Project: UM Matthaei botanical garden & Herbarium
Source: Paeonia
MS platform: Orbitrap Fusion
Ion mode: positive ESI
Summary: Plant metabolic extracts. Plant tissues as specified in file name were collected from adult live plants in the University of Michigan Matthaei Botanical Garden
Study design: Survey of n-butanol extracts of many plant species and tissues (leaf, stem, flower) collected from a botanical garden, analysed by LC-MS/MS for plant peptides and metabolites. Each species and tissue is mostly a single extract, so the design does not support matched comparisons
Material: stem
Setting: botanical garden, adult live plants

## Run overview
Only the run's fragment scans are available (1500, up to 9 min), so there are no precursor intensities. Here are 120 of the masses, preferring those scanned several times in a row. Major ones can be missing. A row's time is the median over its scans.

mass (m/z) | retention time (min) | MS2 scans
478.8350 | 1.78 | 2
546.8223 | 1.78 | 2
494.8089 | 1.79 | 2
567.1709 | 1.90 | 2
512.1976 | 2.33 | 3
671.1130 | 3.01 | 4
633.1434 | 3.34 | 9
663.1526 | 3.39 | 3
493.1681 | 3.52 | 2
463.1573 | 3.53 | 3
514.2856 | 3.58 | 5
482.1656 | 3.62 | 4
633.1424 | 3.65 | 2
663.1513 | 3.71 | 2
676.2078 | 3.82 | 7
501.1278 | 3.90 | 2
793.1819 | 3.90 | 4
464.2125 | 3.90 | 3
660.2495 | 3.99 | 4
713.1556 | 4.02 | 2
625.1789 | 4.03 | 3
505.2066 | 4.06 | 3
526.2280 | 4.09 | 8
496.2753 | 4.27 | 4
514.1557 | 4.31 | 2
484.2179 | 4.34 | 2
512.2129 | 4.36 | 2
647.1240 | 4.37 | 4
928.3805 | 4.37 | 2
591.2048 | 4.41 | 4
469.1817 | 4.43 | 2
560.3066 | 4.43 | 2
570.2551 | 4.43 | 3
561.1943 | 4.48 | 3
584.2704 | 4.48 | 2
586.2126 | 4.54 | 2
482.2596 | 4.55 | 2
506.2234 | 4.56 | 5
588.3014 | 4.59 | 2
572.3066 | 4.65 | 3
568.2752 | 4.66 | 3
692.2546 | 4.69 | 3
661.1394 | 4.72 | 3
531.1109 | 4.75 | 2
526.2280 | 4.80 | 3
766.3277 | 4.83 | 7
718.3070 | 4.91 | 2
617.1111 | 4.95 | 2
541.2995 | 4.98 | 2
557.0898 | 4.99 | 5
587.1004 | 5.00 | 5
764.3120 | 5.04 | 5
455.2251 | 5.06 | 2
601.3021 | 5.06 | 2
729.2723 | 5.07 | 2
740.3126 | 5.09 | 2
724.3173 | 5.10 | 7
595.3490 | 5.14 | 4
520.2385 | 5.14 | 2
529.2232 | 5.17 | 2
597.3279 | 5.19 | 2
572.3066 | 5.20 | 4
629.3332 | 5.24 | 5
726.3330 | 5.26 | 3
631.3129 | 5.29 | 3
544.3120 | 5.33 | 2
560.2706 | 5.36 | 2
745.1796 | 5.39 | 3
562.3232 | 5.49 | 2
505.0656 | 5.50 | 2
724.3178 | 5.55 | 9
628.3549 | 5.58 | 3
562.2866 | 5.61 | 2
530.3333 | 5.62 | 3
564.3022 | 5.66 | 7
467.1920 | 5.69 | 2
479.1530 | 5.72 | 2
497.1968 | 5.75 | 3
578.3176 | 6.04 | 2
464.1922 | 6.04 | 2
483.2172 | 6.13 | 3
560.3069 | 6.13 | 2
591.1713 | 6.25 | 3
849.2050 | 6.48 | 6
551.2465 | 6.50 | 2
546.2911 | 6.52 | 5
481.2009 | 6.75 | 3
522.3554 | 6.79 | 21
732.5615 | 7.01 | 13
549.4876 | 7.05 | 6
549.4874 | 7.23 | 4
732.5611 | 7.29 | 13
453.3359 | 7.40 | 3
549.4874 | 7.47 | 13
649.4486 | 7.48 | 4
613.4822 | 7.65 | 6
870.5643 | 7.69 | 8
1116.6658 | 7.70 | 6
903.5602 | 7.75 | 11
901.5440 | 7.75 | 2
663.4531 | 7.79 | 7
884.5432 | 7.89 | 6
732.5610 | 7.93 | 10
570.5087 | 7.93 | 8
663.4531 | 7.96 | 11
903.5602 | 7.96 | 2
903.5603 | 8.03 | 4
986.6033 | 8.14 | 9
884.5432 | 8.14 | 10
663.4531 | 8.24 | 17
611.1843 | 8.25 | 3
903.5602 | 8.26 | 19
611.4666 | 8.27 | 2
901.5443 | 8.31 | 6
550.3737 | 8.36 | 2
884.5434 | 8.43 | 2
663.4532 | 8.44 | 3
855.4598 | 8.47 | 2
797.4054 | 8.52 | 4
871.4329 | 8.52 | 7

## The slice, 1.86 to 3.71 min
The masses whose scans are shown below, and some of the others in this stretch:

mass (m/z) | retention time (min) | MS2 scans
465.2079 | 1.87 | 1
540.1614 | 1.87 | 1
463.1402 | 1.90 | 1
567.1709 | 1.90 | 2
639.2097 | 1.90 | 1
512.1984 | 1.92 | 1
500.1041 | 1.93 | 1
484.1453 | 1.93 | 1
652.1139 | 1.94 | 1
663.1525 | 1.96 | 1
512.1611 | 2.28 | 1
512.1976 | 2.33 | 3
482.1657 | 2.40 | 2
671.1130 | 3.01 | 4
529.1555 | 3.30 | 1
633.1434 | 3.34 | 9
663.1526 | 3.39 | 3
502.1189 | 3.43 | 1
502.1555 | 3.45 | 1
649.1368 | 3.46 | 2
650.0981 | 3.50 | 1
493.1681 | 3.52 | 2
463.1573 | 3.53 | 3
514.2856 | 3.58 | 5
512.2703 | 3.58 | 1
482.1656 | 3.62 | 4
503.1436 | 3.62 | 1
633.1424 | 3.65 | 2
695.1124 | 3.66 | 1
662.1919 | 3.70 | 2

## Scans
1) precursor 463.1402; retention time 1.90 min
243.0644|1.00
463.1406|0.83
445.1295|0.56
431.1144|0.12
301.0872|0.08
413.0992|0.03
Precursor loses H2O to 445.1295, CH4O to 431.1144.

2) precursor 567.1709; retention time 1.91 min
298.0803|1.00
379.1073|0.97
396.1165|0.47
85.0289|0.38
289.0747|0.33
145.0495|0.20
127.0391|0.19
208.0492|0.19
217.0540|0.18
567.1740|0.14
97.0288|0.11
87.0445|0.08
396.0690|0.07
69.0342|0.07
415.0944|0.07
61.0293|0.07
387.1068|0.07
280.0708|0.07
Small ions: 127.0391 C6H7O3+, 97.0288 C5H5O2+, 87.0445 C4H7O2+, 85.0289 C4H5O2+, 69.0342 C4H5O+.

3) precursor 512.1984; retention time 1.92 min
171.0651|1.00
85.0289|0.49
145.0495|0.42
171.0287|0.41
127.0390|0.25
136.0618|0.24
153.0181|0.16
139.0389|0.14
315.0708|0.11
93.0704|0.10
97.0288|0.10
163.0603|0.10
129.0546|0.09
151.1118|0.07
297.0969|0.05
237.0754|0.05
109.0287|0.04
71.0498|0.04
Likely formula C20H30O14 ([M+NH4]+, ion C20H34NO14+).
Assigned peaks:
71.0498 = C4H7O+
85.0289 = C4H5O2+
93.0704 = C7H9+
97.0288 = C5H5O2+
109.0287 = C6H5O2+
127.0390 = C6H7O3+
129.0546 = C6H9O3+
139.0389 = C7H7O3+
145.0495 = C6H9O4+
151.1118 = C10H15O+
153.0181 = C7H5O4+
163.0603 = C6H11O5+
171.0287 = C7H7O5+
171.0651 = C8H11O4+
237.0754 = C12H13O5+

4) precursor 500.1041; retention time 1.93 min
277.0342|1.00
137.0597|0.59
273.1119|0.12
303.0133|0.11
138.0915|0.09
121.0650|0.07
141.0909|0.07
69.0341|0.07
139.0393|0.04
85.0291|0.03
Likely formula C20H18O14 ([M+NH4]+, ion C20H22NO14+).
Assigned peaks:
69.0341 = C4H5O+
121.0650 = C8H9O+
137.0597 = C8H9O2+
141.0909 = C8H13O2+
273.1119 = C16H17O4+
277.0342 = C13H9O7+
Possible structures for C20H18O14 [M+NH4]+ (probability):
O=CC(O)C1OC(=O)c2cc(O)c(O)c(O)c2-c2c(cc(O)c(O)c2O)C(=O)OCC(O)C1O (0.07)
O=C1OC2C(O)OC(CO)C(O)C2OC(=O)c2cc(O)c(O)c(O)c2-c2c1cc(O)c(O)c2O (0.06)
O=C1OC2C(CO)OC(O)C(O)C2OC(=O)c2cc(O)c(O)c(O)c2-c2c1cc(O)c(O)c2O (0.04)
O=CC1OC(=O)c2cc(O)c(O)c(O)c2-c2c(cc(O)c(O)c2O)C(=O)OC1C(O)C(O)CO (0.04)
something else (0.79)

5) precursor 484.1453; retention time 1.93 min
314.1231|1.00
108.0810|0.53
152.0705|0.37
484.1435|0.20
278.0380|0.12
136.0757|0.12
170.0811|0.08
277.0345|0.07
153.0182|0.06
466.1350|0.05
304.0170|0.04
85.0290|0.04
Likely formula C21H25NO12 ([M+H]+, ion C21H26NO12+).
Assigned peaks:
108.0810 = C7H10N+
136.0757 = C8H10NO+
152.0705 = C8H10NO2+
153.0182 = C7H5O4+
170.0811 = C8H12NO3+
277.0345 = C13H9O7+
314.1231 = C14H20NO7+
466.1350 = C21H24NO11+
484.1435 = precursor

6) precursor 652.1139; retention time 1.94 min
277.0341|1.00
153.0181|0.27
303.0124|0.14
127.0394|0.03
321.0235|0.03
Composition C27H26NO18+; not identified further.
Assigned peaks:
153.0181 = C7H5O4+
277.0341 = C13H9O7+

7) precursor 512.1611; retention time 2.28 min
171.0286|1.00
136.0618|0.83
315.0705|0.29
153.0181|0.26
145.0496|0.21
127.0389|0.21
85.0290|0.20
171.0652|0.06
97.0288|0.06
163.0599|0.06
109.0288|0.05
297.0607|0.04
Likely formula C19H26O15 ([M+NH4]+, ion C19H30NO15+).
Assigned peaks:
85.0290 = C4H5O2+
97.0288 = C5H5O2+
109.0288 = C6H5O2+
127.0389 = C6H7O3+
145.0496 = C6H9O4+
153.0181 = C7H5O4+
163.0599 = C6H11O5+
171.0286 = C7H7O5+
171.0652 = C8H11O4+
315.0705 = C13H15O9+

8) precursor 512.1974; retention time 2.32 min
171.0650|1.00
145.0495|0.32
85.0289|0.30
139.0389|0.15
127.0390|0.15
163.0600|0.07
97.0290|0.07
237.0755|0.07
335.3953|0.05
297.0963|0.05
Likely formula C20H30O14 ([M+NH4]+, ion C20H34NO14+).
Assigned peaks:
85.0289 = C4H5O2+
97.0290 = C5H5O2+
127.0390 = C6H7O3+
139.0389 = C7H7O3+
145.0495 = C6H9O4+
163.0600 = C6H11O5+
171.0650 = C8H11O4+
237.0755 = C12H13O5+

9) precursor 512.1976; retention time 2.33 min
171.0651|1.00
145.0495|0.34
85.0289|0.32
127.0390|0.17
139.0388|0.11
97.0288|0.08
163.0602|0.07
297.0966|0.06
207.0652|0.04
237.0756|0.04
Likely formula C20H30O14 ([M+NH4]+, ion C20H34NO14+).
Assigned peaks:
85.0289 = C4H5O2+
97.0288 = C5H5O2+
127.0390 = C6H7O3+
139.0388 = C7H7O3+
145.0495 = C6H9O4+
163.0602 = C6H11O5+
171.0651 = C8H11O4+

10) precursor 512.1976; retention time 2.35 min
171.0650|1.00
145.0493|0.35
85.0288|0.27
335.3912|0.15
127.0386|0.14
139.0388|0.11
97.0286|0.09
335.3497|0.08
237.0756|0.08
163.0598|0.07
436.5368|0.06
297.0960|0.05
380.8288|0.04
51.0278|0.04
Likely formula C20H30O14 ([M+NH4]+, ion C20H34NO14+). Class: Organooxygen compounds.
Assigned peaks:
85.0288 = C4H5O2+
97.0286 = C5H5O2+
127.0386 = C6H7O3+
139.0388 = C7H7O3+
145.0493 = C6H9O4+
163.0598 = C6H11O5+
171.0650 = C8H11O4+
237.0756 = C12H13O5+

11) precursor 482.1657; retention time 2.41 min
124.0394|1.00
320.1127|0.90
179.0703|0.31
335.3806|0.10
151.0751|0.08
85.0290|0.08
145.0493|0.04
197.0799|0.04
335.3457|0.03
Likely formula C22H27NO11 ([M+H]+, ion C22H28NO11+).
Assigned peaks:
85.0290 = C4H5O2+
124.0394 = C6H6NO2+
145.0493 = C6H9O4+
151.0751 = C9H11O2+
179.0703 = C10H11O3+
320.1127 = C16H18NO6+
Possible structures for C22H27NO11 [M+H]+ (probability):
CC12CC3(O)OC(O1)C1(COC(=O)c4cccnc4)C3CC21OC1OC(CO)C(O)C(O)C1O (0.18)
C=CC1C(OC2OC(CO)C(O)C(O)C2O)OC=C(C(=O)O)C1CCOC(=O)c1cccnc1 (in silico) (0.04)
something else (0.78)

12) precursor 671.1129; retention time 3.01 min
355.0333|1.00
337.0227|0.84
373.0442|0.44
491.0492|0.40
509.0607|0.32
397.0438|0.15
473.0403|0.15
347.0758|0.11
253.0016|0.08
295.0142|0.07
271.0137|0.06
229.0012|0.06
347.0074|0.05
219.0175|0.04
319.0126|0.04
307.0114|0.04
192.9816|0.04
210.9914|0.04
Precursor loses C6H10O5 to 509.0607, C6H12O6 to 491.0492.

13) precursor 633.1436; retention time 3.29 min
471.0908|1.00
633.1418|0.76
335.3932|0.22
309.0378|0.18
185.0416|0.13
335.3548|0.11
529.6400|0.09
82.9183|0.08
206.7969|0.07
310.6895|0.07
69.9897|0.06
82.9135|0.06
Composition C27H30NaO16+; not identified further. This ion alone may not settle the call.
Assigned peaks:
185.0416 = C6H10NaO5+
309.0378 = C15H10NaO6+
471.0908 = C21H20NaO11+
633.1418 = precursor

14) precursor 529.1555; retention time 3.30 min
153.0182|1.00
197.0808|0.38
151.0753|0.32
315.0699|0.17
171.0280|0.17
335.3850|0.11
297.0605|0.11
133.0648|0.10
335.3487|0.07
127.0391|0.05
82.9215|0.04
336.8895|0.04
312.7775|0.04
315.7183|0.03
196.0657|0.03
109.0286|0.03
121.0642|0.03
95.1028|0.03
Likely formula C23H28O14 ([M+H]+, ion C23H29O14+).
Assigned peaks:
127.0391 = C6H7O3+
133.0648 = C9H9O+
151.0753 = C9H11O2+
153.0182 = C7H5O4+
171.0280 = C7H7O5+
197.0808 = C10H13O4+
297.0605 = C13H13O8+
315.0699 = C13H15O9+
Possible structures for C23H28O14 [M+H]+ (probability):
Debenzoylgalloylpaeoniflorin, CC12CC3(O)OC(O1)C1(CO)C3CC21OC1OC(COC(=O)c2cc(O)c(O)c(O)c2)C(O)C(O)C1O (0.24)
CC12CC(O)C3CC1(OC1OC(COC(=O)c4cc(O)c(O)c(O)c4)C(O)C(O)C1O)C3(CO)C(=O)O2 (0.05)
CC12CC3(O)OC(O1)C1(COC(=O)c4cc(O)c(O)c(O)c4)C3CC21OC1OC(CO)C(O)C(O)C1O (0.03)
something else (0.68)

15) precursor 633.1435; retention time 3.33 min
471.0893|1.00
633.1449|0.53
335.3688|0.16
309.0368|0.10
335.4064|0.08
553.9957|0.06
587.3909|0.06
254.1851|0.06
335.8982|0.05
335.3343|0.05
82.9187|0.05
Composition C27H30NaO16+; not identified further. This ion alone may not settle the call.
Assigned peaks:
309.0368 = C15H10NaO6+
471.0893 = C21H20NaO11+
633.1449 = precursor

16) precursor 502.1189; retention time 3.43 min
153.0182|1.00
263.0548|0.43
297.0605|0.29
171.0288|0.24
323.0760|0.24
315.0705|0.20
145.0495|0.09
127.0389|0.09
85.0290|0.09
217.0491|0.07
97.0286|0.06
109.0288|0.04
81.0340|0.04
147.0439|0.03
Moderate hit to [3,4,5-trihydroxy-6-(3,4,5-trihydroxybenzoyl)oxyoxan-2-yl]methyl 3,4,5-trihydroxybenzoate, OC1C(COC(=O)c2cc(O)c(O)c(O)c2)OC(OC(=O)c2cc(O)c(O)c(O)c2)C(O)C1O; C20H20O14 as [M+NH4]+. The formula is firmer than the structure.
Assigned peaks:
81.0340 = C5H5O+
85.0290 = C4H5O2+
97.0286 = C5H5O2+
109.0288 = C6H5O2+
127.0389 = C6H7O3+
145.0495 = C6H9O4+
153.0182 = C7H5O4+
171.0288 = C7H7O5+
297.0605 = C13H13O8+
315.0705 = C13H15O9+

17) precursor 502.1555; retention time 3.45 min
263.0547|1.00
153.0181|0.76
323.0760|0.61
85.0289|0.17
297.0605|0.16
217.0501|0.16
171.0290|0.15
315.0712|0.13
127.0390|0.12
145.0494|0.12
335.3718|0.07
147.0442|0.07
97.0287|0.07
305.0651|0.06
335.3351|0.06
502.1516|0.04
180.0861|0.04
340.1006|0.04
Likely formula C21H24O13 ([M+NH4]+, ion C21H28NO13+).
Assigned peaks:
85.0289 = C4H5O2+
97.0287 = C5H5O2+
127.0390 = C6H7O3+
145.0494 = C6H9O4+
147.0442 = C9H7O2+
153.0181 = C7H5O4+
171.0290 = C7H7O5+
217.0501 = C12H9O4+
263.0547 = C13H11O6+
297.0605 = C13H13O8+
305.0651 = C15H13O7+
315.0712 = C13H15O9+
323.0760 = C15H15O8+
502.1516 = precursor
Possible structures for C21H24O13 [M+NH4]+ (probability):
O=C1CC(c2ccc(O)cc2)C2(O1)C(=O)OC1C(OC3OC(CO)C(O)C(O)C3O)COC12O (0.07)
O=C1CC(c2ccc(O)cc2)C2(O1)C(=O)OC1C(O)COC12OC1OC(CO)C(O)C(O)C1O (0.04)
something else (0.89)

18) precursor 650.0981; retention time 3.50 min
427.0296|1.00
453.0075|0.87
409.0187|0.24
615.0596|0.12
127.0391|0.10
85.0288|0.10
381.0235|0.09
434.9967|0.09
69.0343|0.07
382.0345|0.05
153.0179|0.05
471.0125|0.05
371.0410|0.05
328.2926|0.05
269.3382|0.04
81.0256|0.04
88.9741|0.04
Likely formula C27H20O18 ([M+NH4]+, ion C27H24NO18+).
Assigned peaks:
69.0343 = C4H5O+
85.0288 = C4H5O2+
127.0391 = C6H7O3+
153.0179 = C7H5O4+
371.0410 = C18H11O9+
427.0296 = C20H11O11+
615.0596 = C27H19O17+

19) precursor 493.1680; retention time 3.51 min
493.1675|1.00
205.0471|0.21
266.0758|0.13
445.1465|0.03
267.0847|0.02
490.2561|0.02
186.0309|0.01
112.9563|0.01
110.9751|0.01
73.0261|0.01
Likely formula C22H30O11 ([M+Na]+, ion C22H30NaO11+).
Assigned peaks:
205.0471 = C9H10NaO4+
266.0758 = C11H15NaO6+•
267.0847 = C11H16NaO6+
445.1465 = C21H26NaO9+
493.1675 = precursor
Possible structures for C22H30O11 [M+Na]+ (probability):
COc1cc(C(O)C(CO)Oc2c(OC)cc(C(O)C(O)CO)cc2OC)cc(OC)c1O (in silico) (0.18)
something else (0.82)

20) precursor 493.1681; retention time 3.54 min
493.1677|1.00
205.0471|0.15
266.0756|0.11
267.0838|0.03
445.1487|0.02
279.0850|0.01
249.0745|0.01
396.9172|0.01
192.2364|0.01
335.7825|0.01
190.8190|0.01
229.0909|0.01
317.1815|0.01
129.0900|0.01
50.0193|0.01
Likely formula C22H30O11 ([M+Na]+, ion C22H30NaO11+).
Assigned peaks:
205.0471 = C9H10NaO4+
229.0909 = C7H17O8+
249.0745 = C11H14NaO5+
266.0756 = C11H15NaO6+•
267.0838 = C11H16NaO6+
279.0850 = C12H16NaO6+
445.1487 = C21H26NaO9+
493.1677 = precursor
Possible structures for C22H30O11 [M+Na]+ (probability):
COc1cc(C(O)C(CO)Oc2c(OC)cc(C(O)C(O)CO)cc2OC)cc(OC)c1O (in silico) (0.18)
something else (0.82)

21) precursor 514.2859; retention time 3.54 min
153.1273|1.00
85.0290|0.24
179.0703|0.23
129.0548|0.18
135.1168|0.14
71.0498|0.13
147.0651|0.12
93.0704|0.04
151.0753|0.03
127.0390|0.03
Likely formula C22H40O12 ([M+NH4]+, ion C22H44NO12+).
Assigned peaks:
71.0498 = C4H7O+
85.0290 = C4H5O2+
93.0704 = C7H9+
129.0548 = C6H9O3+
135.1168 = C10H15+
147.0651 = C6H11O4+
153.1273 = C10H17O+
179.0703 = C10H11O3+

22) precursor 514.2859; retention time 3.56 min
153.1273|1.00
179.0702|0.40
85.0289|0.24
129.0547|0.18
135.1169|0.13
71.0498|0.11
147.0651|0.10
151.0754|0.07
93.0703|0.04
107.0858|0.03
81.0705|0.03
Likely formula C22H40O12 ([M+NH4]+, ion C22H44NO12+).
Assigned peaks:
71.0498 = C4H7O+
85.0289 = C4H5O2+
93.0703 = C7H9+
129.0547 = C6H9O3+
135.1169 = C10H15+
147.0651 = C6H11O4+
151.0754 = C9H11O2+
153.1273 = C10H17O+
179.0702 = C10H11O3+

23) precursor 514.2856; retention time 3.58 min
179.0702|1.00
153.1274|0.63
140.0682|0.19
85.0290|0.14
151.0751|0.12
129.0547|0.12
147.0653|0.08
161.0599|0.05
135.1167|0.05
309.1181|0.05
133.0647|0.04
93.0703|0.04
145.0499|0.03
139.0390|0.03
Likely formula C22H40O12 ([M+NH4]+, ion C22H44NO12+).
Assigned peaks:
85.0290 = C4H5O2+
93.0703 = C7H9+
129.0547 = C6H9O3+
133.0647 = C9H9O+
135.1167 = C10H15+
147.0653 = C6H11O4+
151.0751 = C9H11O2+
153.1274 = C10H17O+
161.0599 = C10H9O2+
179.0702 = C10H11O3+
309.1181 = C12H21O9+

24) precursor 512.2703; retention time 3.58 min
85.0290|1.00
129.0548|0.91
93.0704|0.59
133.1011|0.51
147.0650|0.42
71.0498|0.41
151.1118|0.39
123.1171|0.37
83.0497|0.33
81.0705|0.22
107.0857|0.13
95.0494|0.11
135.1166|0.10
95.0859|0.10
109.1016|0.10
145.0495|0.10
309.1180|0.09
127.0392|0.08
Likely formula C22H38O12 ([M+NH4]+, ion C22H42NO12+).
Assigned peaks:
71.0498 = C4H7O+
81.0705 = C6H9+
83.0497 = C5H7O+
85.0290 = C4H5O2+
93.0704 = C7H9+
95.0494 = C6H7O+
95.0859 = C7H11+
107.0857 = C8H11+
109.1016 = C8H13+
123.1171 = C9H15+
127.0392 = C6H7O3+
129.0548 = C6H9O3+
133.1011 = C10H13+
135.1166 = C10H15+
145.0495 = C6H9O4+
147.0650 = C6H11O4+
151.1118 = C10H15O+
309.1180 = C12H21O9+

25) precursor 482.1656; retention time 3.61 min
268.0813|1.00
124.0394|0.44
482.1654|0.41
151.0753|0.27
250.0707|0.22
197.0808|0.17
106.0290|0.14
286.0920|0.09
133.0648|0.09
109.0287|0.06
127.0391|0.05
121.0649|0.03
Likely formula C22H27NO11 ([M+H]+, ion C22H28NO11+).
Assigned peaks:
106.0290 = C6H4NO+
109.0287 = C6H5O2+
124.0394 = C6H6NO2+
127.0391 = C6H7O3+
133.0648 = C9H9O+
151.0753 = C9H11O2+
197.0808 = C10H13O4+
250.0707 = C12H12NO5+
268.0813 = C12H14NO6+
286.0920 = C12H16NO7+
482.1654 = precursor

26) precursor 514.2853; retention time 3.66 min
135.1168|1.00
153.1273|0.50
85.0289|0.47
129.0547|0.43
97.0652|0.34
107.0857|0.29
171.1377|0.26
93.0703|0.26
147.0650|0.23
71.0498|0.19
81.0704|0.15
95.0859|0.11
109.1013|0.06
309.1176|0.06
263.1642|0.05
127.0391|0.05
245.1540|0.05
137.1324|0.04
Likely formula C22H40O12 ([M+NH4]+, ion C22H44NO12+).
Assigned peaks:
71.0498 = C4H7O+
81.0704 = C6H9+
85.0289 = C4H5O2+
93.0703 = C7H9+
95.0859 = C7H11+
97.0652 = C6H9O+
107.0857 = C8H11+
109.1013 = C8H13+
127.0391 = C6H7O3+
129.0547 = C6H9O3+
135.1168 = C10H15+
137.1324 = C10H17+
147.0650 = C6H11O4+
153.1273 = C10H17O+
171.1377 = C10H19O2+
245.1540 = C16H21O2+
263.1642 = C16H23O3+
309.1176 = C12H21O9+

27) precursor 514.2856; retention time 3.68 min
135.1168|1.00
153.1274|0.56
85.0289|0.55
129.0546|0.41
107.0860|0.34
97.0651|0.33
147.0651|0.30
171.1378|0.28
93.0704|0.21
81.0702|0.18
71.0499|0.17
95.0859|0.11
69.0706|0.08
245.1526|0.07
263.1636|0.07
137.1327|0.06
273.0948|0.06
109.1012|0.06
Likely formula C22H40O12 ([M+NH4]+, ion C22H44NO12+).
Assigned peaks:
69.0706 = C5H9+
71.0499 = C4H7O+
81.0702 = C6H9+
85.0289 = C4H5O2+
93.0704 = C7H9+
95.0859 = C7H11+
97.0651 = C6H9O+
107.0860 = C8H11+
109.1012 = C8H13+
129.0546 = C6H9O3+
135.1168 = C10H15+
137.1327 = C10H17+
147.0651 = C6H11O4+
153.1274 = C10H17O+
171.1378 = C10H19O2+
245.1526 = C16H21O2+
263.1636 = C16H23O3+

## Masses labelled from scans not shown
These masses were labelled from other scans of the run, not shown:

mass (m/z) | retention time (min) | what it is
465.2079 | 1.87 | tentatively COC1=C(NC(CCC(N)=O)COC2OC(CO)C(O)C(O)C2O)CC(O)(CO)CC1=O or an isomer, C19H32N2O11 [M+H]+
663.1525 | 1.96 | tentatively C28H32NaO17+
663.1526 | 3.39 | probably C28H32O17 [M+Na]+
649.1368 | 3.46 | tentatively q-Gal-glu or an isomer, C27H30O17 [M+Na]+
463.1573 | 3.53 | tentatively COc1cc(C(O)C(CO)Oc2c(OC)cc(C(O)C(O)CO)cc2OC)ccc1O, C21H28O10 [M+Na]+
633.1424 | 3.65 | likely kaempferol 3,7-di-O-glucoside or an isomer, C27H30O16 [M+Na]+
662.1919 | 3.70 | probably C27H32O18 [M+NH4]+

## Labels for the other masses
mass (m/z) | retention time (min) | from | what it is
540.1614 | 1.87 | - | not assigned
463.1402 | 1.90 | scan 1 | not assigned
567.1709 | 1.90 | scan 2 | not assigned
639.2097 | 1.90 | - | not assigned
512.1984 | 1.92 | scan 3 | probably C20H30O14 [M+NH4]+
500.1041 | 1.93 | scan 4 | probably C20H18O14 [M+NH4]+
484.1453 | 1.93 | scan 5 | probably C21H25NO12 [M+H]+
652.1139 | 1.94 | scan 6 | C27H26NO18+
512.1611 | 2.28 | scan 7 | probably C19H26O15 [M+NH4]+
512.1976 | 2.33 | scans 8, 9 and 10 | probably C20H30O14 [M+NH4]+
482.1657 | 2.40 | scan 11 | probably C22H27NO11 [M+H]+
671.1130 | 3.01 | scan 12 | not assigned
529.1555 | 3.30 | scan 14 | probably C23H28O14 [M+H]+
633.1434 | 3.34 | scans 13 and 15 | probably C27H30NaO16+
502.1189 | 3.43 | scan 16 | tentatively [3,4,5-trihydroxy-6-(3,4,5-trihydroxybenzoyl)oxyoxan-2-yl]methyl 3,4,5-trihydroxybenzoate or an isomer, C20H20O14 [M+NH4]+
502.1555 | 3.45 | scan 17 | probably C21H24O13 [M+NH4]+
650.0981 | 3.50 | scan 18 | probably C27H20O18 [M+NH4]+
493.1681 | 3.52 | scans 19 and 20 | probably C22H30O11 [M+Na]+
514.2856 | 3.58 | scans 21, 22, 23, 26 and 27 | probably C22H40O12 [M+NH4]+
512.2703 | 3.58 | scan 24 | probably C22H38O12 [M+NH4]+
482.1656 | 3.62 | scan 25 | probably C22H27NO11 [M+H]+
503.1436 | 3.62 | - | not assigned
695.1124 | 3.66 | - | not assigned